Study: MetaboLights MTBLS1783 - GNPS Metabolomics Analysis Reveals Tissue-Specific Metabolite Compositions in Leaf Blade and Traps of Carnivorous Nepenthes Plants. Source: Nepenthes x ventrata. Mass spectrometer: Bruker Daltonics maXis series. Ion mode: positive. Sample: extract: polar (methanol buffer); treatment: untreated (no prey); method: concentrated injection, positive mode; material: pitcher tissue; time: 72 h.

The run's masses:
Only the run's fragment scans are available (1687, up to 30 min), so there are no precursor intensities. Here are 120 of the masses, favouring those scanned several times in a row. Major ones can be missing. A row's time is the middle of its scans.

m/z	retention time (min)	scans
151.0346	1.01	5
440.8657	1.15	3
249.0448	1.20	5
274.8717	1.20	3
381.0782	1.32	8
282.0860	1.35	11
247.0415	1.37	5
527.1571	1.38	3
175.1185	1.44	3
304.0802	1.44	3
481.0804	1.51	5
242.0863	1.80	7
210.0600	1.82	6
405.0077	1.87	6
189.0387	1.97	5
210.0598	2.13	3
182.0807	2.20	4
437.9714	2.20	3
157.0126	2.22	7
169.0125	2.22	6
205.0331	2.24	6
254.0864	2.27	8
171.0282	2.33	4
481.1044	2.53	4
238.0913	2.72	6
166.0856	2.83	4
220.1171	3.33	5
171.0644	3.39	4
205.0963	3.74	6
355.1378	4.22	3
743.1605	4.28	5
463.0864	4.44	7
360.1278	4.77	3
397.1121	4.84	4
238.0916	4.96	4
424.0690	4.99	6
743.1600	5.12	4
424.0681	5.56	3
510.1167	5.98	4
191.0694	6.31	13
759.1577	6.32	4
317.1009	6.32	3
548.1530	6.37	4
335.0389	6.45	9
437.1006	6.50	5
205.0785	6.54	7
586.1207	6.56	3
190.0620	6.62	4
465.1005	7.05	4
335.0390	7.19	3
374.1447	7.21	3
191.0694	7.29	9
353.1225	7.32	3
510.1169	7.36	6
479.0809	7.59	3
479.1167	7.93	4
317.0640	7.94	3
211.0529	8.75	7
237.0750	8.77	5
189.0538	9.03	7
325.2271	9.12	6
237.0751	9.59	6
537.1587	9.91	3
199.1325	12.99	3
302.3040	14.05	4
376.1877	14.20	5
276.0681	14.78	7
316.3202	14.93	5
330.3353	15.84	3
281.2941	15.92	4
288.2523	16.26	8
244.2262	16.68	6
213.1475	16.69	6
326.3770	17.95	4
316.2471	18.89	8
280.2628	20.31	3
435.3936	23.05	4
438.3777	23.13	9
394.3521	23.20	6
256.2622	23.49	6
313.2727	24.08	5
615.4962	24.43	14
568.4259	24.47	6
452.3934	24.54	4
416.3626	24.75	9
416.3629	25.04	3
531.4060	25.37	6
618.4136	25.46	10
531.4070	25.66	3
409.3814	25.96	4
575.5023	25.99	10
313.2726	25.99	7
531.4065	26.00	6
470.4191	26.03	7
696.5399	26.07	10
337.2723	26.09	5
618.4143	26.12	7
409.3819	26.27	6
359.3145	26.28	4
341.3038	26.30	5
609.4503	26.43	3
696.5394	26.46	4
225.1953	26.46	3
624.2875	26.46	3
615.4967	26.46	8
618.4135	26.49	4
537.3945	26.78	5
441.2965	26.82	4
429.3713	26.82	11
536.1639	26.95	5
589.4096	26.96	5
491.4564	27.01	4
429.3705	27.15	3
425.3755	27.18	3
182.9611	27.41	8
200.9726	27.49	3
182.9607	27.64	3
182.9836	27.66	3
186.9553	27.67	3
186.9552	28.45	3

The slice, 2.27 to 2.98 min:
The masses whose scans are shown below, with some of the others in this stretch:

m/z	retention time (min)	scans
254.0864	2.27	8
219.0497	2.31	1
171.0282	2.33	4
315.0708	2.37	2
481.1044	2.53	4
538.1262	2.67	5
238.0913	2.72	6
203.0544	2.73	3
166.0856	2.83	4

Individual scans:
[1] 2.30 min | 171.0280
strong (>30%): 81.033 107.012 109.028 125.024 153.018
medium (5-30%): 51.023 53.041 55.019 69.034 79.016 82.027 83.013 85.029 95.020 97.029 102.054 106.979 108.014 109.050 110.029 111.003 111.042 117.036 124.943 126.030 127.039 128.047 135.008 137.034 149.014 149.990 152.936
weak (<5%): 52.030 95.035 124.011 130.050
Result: C7H6O5, [M+H]+: Gallic acid or an isomer (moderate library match). O=C(O)c1cc(O)c(O)c(O)c1. (Benzenoids / Benzene and substituted derivatives).
Fragment ions:
153.018 C7H5O4+ loss of H2O
127.039 C6H7O3+ loss of CO2
126.030 C6H6O3+•
125.024 C6H5O3+ loss of CH2O2
109.028 C6H5O2+ loss of CH2O3
97.029 C5H5O2+ loss of C2H2O3
81.033 C5H5O+ loss of C2H2O4
69.034 C4H5O+
55.019 C3H3O+

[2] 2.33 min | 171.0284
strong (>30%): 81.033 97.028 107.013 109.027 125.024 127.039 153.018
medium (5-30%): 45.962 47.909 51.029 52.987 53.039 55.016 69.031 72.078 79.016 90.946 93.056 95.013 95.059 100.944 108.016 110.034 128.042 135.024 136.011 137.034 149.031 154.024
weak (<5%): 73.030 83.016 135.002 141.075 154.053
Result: [M+H]+ of C7H6O5. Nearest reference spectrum Gallic acid, C(=O)(O)c1cc(O)c(O)c(O)c1; the fit is partial, so an isomer is as likely. Class: Benzene and substituted derivatives.
Fragment ions:
153.018 C7H5O4+ loss of H2O
127.039 C6H7O3+ loss of CO2
125.024 C6H5O3+ loss of CH2O2
109.027 C6H5O2+ loss of CH2O3
97.028 C5H5O2+ loss of C2H2O3
81.033 C5H5O+ loss of C2H2O4
53.039 C4H5+

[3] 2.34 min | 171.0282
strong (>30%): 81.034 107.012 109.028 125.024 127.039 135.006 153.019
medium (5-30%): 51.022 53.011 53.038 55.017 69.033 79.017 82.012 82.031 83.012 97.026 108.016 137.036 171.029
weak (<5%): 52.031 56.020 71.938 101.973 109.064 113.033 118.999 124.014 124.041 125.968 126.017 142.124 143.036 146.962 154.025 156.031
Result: [M+H]+ of C7H6O5. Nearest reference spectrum Gallic acid, O=C(O)c1cc(O)c(O)c(O)c1; the fit is partial, so an isomer is as likely. Belongs to Benzenoids > Benzene and substituted derivatives.
Fragment ions:
171.029 C7H7O5+ (precursor)
153.019 C7H5O4+ loss of H2O
127.039 C6H7O3+ loss of CO2
125.024 C6H5O3+ loss of CH2O2
109.028 C6H5O2+ loss of CH2O3
81.034 C5H5O+ loss of C2H2O4
69.033 C4H5O+
55.017 C3H3O+
53.038 C4H5+

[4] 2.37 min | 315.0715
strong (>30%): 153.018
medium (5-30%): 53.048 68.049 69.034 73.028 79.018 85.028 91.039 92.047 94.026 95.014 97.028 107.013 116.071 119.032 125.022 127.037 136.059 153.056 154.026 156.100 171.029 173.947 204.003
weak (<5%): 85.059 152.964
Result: C13H15O9+; most likely C13H14O9 as [M+H]+. No structure assigned. This scan alone may not settle the call.
Fragment ions:
171.029 C7H7O5+
153.018 C7H5O4+
125.022 C6H5O3+
97.028 C5H5O2+
95.014 C5H3O2+
91.039 C3H7O3+
85.028 C4H5O2+
79.018 C5H3O+
73.028 C3H5O2+
69.034 C4H5O+

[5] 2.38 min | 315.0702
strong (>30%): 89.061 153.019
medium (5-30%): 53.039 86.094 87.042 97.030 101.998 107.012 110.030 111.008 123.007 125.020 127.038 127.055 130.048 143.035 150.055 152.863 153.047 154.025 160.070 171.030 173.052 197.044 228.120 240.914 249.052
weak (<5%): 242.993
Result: C13H15O9+; most likely C13H14O9 as [M+H]+. No structure assigned.
Fragment ions:
197.044 C9H9O5+
153.019 C7H5O4+
143.035 C6H7O4+
127.038 C6H7O3+
111.008 C5H3O3+
89.061 C4H9O2+
53.039 C4H5+

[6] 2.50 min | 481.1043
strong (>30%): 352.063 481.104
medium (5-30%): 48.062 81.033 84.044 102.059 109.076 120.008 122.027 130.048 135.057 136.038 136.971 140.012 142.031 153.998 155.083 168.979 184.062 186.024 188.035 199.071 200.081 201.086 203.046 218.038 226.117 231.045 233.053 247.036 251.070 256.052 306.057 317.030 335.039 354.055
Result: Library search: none. Tentative formulas, best first: C14H22N6O11P+, score 0.09. Mass differences fit C5H7NO3 to 352.063. Small ions: 109.076 C6H9N2+, 84.044 C4H6NO+. Often a marker: 84.044 (glutamate or glutamine fragment); isomers are possible.

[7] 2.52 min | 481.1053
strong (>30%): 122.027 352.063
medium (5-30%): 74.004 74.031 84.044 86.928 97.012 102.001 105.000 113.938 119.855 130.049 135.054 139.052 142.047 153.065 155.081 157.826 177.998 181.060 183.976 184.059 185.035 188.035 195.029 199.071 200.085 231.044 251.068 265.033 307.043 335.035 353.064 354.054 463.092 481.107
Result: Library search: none. Tentative formulas, best first: C24H21N2O7S+, score 0.20. Mass differences fit C5H7NO3 to 352.063. Small ions: 130.049 C5H8NO3+, 84.044 C4H6NO+. Often a marker: 84.044 (glutamate or glutamine fragment); isomers are possible.

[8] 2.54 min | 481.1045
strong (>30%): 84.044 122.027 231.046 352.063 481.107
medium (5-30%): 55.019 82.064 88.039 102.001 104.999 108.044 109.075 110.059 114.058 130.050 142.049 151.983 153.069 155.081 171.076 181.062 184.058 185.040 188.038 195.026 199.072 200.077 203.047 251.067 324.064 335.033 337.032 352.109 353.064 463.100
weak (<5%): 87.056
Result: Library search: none. Tentative formulas, best first: C14H22N6O11P+, score 0.12. Mass differences fit C5H7NO3 to 352.063. Small ions: 130.050 C5H8NO3+, 109.075 C6H9N2+, 88.039 C3H6NO2+, 84.044 C4H6NO+, 55.019 C3H3O+. Often a marker: 84.044 (glutamate or glutamine fragment); isomers are possible.

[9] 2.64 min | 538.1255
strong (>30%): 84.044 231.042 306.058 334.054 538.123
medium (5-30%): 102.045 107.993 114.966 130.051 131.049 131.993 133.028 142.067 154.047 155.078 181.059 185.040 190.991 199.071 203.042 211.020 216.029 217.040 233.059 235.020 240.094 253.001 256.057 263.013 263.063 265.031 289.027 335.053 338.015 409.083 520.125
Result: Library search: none. Formula: undetermined. Mass differences fit C5H7NO3 to 409.083. Small ions: 84.044 C4H6NO+. Often a marker: 84.044 (glutamate or glutamine fragment); isomers are possible.

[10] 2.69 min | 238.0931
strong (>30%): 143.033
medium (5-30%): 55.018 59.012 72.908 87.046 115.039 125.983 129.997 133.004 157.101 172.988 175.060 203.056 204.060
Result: C8H16NO7+; most likely C8H12O7 as [M+NH4]+. No structure assigned.
Ranked candidates for C8H12O7 [M+NH4]+:
dimethyl (2R)-2-(formyloxymethyl)-2-hydroxybutanedioate, COC(=O)CC(O)(COC=O)C(=O)OC: 0.07
dimethyl citrate, COC(=O)CC(O)(CC(=O)O)C(=O)OC: 0.06
something else: 0.87
Fragment ions:
203.056 C8H11O6+ loss of H2O + NH3
175.060 C7H11O5+ loss of CH5NO2
143.033 C6H7O4+
115.039 C5H7O3+
59.012 C2H3O2+
55.018 C3H3O+

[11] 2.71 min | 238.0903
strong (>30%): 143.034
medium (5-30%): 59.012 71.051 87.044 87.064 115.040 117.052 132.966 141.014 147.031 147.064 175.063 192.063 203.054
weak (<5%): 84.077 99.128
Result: C8H16NO7+; most likely C8H12O7 as [M+NH4]+. No structure assigned.
Ranked candidates for C8H12O7 [M+NH4]+:
dimethyl (2R)-2-(formyloxymethyl)-2-hydroxybutanedioate, COC(=O)CC(O)(COC=O)C(=O)OC: 0.07
dimethyl citrate, COC(=O)CC(O)(CC(=O)O)C(=O)OC: 0.06
something else: 0.87
Fragment ions:
203.054 C8H11O6+ loss of H2O + NH3
147.064 C6H11O4+ loss of C2H5NO3
143.034 C6H7O4+
87.044 C4H7O2+
59.012 C2H3O2+

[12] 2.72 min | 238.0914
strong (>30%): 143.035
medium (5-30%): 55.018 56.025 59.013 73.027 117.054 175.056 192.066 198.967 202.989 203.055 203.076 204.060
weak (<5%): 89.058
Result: Ion formula C8H16NO7+; adduct and structure open. This scan alone may not settle the call.

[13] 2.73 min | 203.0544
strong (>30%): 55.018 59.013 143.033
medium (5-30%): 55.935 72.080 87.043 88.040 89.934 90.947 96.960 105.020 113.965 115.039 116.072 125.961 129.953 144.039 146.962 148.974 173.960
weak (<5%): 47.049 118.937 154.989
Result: Elutes with scan 10, and the two masses fit one molecule, C8H12O7, as [M+NH4]+ there and [M+H-H2O]+ here. The ion is then C8H11O6+.
Ranked candidates for C8H10O6 [M+H]+:
3,5-dioxooctanedioic acid, O=C(O)CCC(=O)CC(=O)CC(=O)O: 0.04
dimethyl 5-oxooxolane-2,3-dicarboxylate, COC(=O)C1CC(=O)OC1C(=O)OC: 0.04
(4-acetyloxy-2,3-dioxobutyl) acetate, CC(=O)OCC(=O)C(=O)COC(C)=O: 0.04
something else: 0.88
Fragment ions:
143.033 C6H7O4+ loss of C2H4O2
115.039 C5H7O3+ loss of C3H4O3
87.043 C4H7O2+
59.013 C2H3O2+
55.018 C3H3O+
47.049 C2H7O+

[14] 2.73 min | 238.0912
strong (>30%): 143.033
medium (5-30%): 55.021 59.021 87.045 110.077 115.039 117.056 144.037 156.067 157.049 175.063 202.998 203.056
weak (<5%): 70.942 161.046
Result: C8H16NO7+; most likely C8H12O7 as [M+NH4]+. No structure assigned.
Ranked candidates for C8H12O7 [M+NH4]+:
dimethyl (2R)-2-(formyloxymethyl)-2-hydroxybutanedioate, COC(=O)CC(O)(COC=O)C(=O)OC: 0.07
dimethyl citrate, COC(=O)CC(O)(CC(=O)O)C(=O)OC: 0.06
something else: 0.87
Fragment ions:
203.056 C8H11O6+ loss of H2O + NH3
157.049 C7H9O4+
143.033 C6H7O4+
115.039 C5H7O3+
87.045 C4H7O2+

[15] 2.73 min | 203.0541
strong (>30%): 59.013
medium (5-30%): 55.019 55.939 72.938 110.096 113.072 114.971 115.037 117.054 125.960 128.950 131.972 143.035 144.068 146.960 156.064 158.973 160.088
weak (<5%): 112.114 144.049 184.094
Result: Comes out with scan 10, and the two masses fit one molecule, C8H12O7, as [M+NH4]+ there and [M+H-H2O]+ here. So this ion is probably C8H11O6+.
Ranked candidates for C8H10O6 [M+H]+:
2-(3-ethoxy-4-hydroxy-5-oxo-2H-furan-2-yl)acetic acid, CCOC1=C(O)C(=O)OC1CC(=O)O: 0.07
methyl 4-oxo-4-prop-2-enoylperoxybutanoate, C=CC(=O)OOC(=O)CCC(=O)OC: 0.04
(1,2-dihydroxy-2-prop-2-enoyloxyethyl) prop-2-enoate, C=CC(=O)OC(O)C(O)OC(=O)C=C: 0.04
3,5-dioxooctanedioic acid, O=C(O)CCC(=O)CC(=O)CC(=O)O: 0.03
3-ethoxy-3-oxo-2-prop-2-enoyloxypropanoic acid, C=CC(=O)OC(C(=O)O)C(=O)OCC: 0.03
something else: 0.79
Fragment ions:
143.035 C6H7O4+ loss of C2H4O2
117.054 C5H9O3+ loss of C3H2O3
115.037 C5H7O3+ loss of C3H4O3
59.013 C2H3O2+
55.019 C3H3O+

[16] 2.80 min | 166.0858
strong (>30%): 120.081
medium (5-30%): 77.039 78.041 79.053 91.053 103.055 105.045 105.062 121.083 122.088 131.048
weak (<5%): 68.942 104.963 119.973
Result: [M+H]+ of C9H11NO2: Phenylalanine, NC(Cc1ccccc1)C(=O)O. Likely class: Carboxylic acids and derivatives.
Ranked candidates for C9H11NO2 [M+H]+:
Phenylalanine, NC(Cc1ccccc1)C(=O)O: 0.91
something else: 0.09
Fragment ions:
131.048 C9H7O+ loss of H2O + NH3
120.081 C8H10N+ phenylalanine immonium
103.055 C8H7+ loss of CH5NO2
91.053 C7H7+ benzyl/tropylium
79.053 C6H7+ loss of C3H5NO2
77.039 C6H5+ phenyl

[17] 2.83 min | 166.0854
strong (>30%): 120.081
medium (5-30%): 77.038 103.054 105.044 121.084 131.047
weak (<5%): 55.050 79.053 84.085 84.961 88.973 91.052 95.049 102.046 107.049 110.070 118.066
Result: C9H12NO2+; most likely C9H11NO2 as [M+H]+. No structure assigned. This scan alone may not settle the call.
Ranked candidates for C9H11NO2 [M+H]+:
Phenylalanine, NC(Cc1ccccc1)C(=O)O: 0.26
something else: 0.74
Fragment ions:
120.081 C8H10N+ loss of CH2O2
103.054 C8H7+ loss of CH5NO2
77.038 C6H5+ loss of C3H7NO2

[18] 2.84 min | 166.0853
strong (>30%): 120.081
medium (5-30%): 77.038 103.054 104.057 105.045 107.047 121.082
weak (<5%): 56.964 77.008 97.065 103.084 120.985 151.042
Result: C9H12NO2+; most likely C9H11NO2 as [M+H]+. No structure assigned.
Ranked candidates for C9H11NO2 [M+H]+:
Phenylalanine, NC(Cc1ccccc1)C(=O)O: 0.29
something else: 0.71
Fragment ions:
120.081 C8H10N+ loss of CH2O2
103.054 C8H7+ loss of CH5NO2
77.038 C6H5+ loss of C3H7NO2

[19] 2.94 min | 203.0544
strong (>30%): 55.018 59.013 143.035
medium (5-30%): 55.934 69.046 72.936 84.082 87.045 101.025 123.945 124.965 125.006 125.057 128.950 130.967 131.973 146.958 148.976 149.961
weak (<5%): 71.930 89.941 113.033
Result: This mass peaks at the same time as that of scan 10, and together they fit one molecule, C8H12O7, as [M+NH4]+ there and [M+H-H2O]+ here. That would make the ion C8H11O6+.
Ranked candidates for C8H10O6 [M+H]+:
bis(ethenyl) 2,3-dihydroxybutanedioate, C=COC(=O)C(O)C(O)C(=O)OC=C: 0.03
O=C1OC(C(O)CO)C2=C1OCCO2: 0.03
3,5-dioxooctanedioic acid, O=C(O)CCC(=O)CC(=O)CC(=O)O: 0.03
2,2-diacetyloxyethenyl acetate, CC(=O)OC=C(OC(C)=O)OC(C)=O: 0.03
something else: 0.88
Fragment ions:
87.045 C4H7O2+
59.013 C2H3O2+
55.018 C3H3O+

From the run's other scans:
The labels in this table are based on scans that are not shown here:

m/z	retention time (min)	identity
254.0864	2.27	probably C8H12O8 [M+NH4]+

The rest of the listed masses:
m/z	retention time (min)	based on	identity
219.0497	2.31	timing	probably [M+H-H2O]+ of the molecule that gives 254.0864 (C8H12O8)
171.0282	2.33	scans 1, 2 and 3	tentatively Gallic acid or an isomer, C7H6O5 [M+H]+
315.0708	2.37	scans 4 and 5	probably C13H14O9 [M+H]+
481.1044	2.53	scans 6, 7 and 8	unknown
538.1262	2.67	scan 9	unknown
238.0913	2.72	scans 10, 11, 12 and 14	probably C8H12O7 [M+NH4]+
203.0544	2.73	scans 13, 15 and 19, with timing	probably [M+H-H2O]+ of the molecule that gives 238.0913 (C8H12O7)
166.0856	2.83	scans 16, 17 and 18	Phenylalanine, C9H11NO2 [M+H]+

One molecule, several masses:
- At 2.27 min, 2 masses probably come from one molecule, C8H12O8: 254.0864 [M+NH4]+ and 219.0497 [M+H-H2O]+.
- At 2.72 min, 2 masses probably come from one molecule, C8H12O7: 238.0913 [M+NH4]+ and 203.0544 [M+H-H2O]+.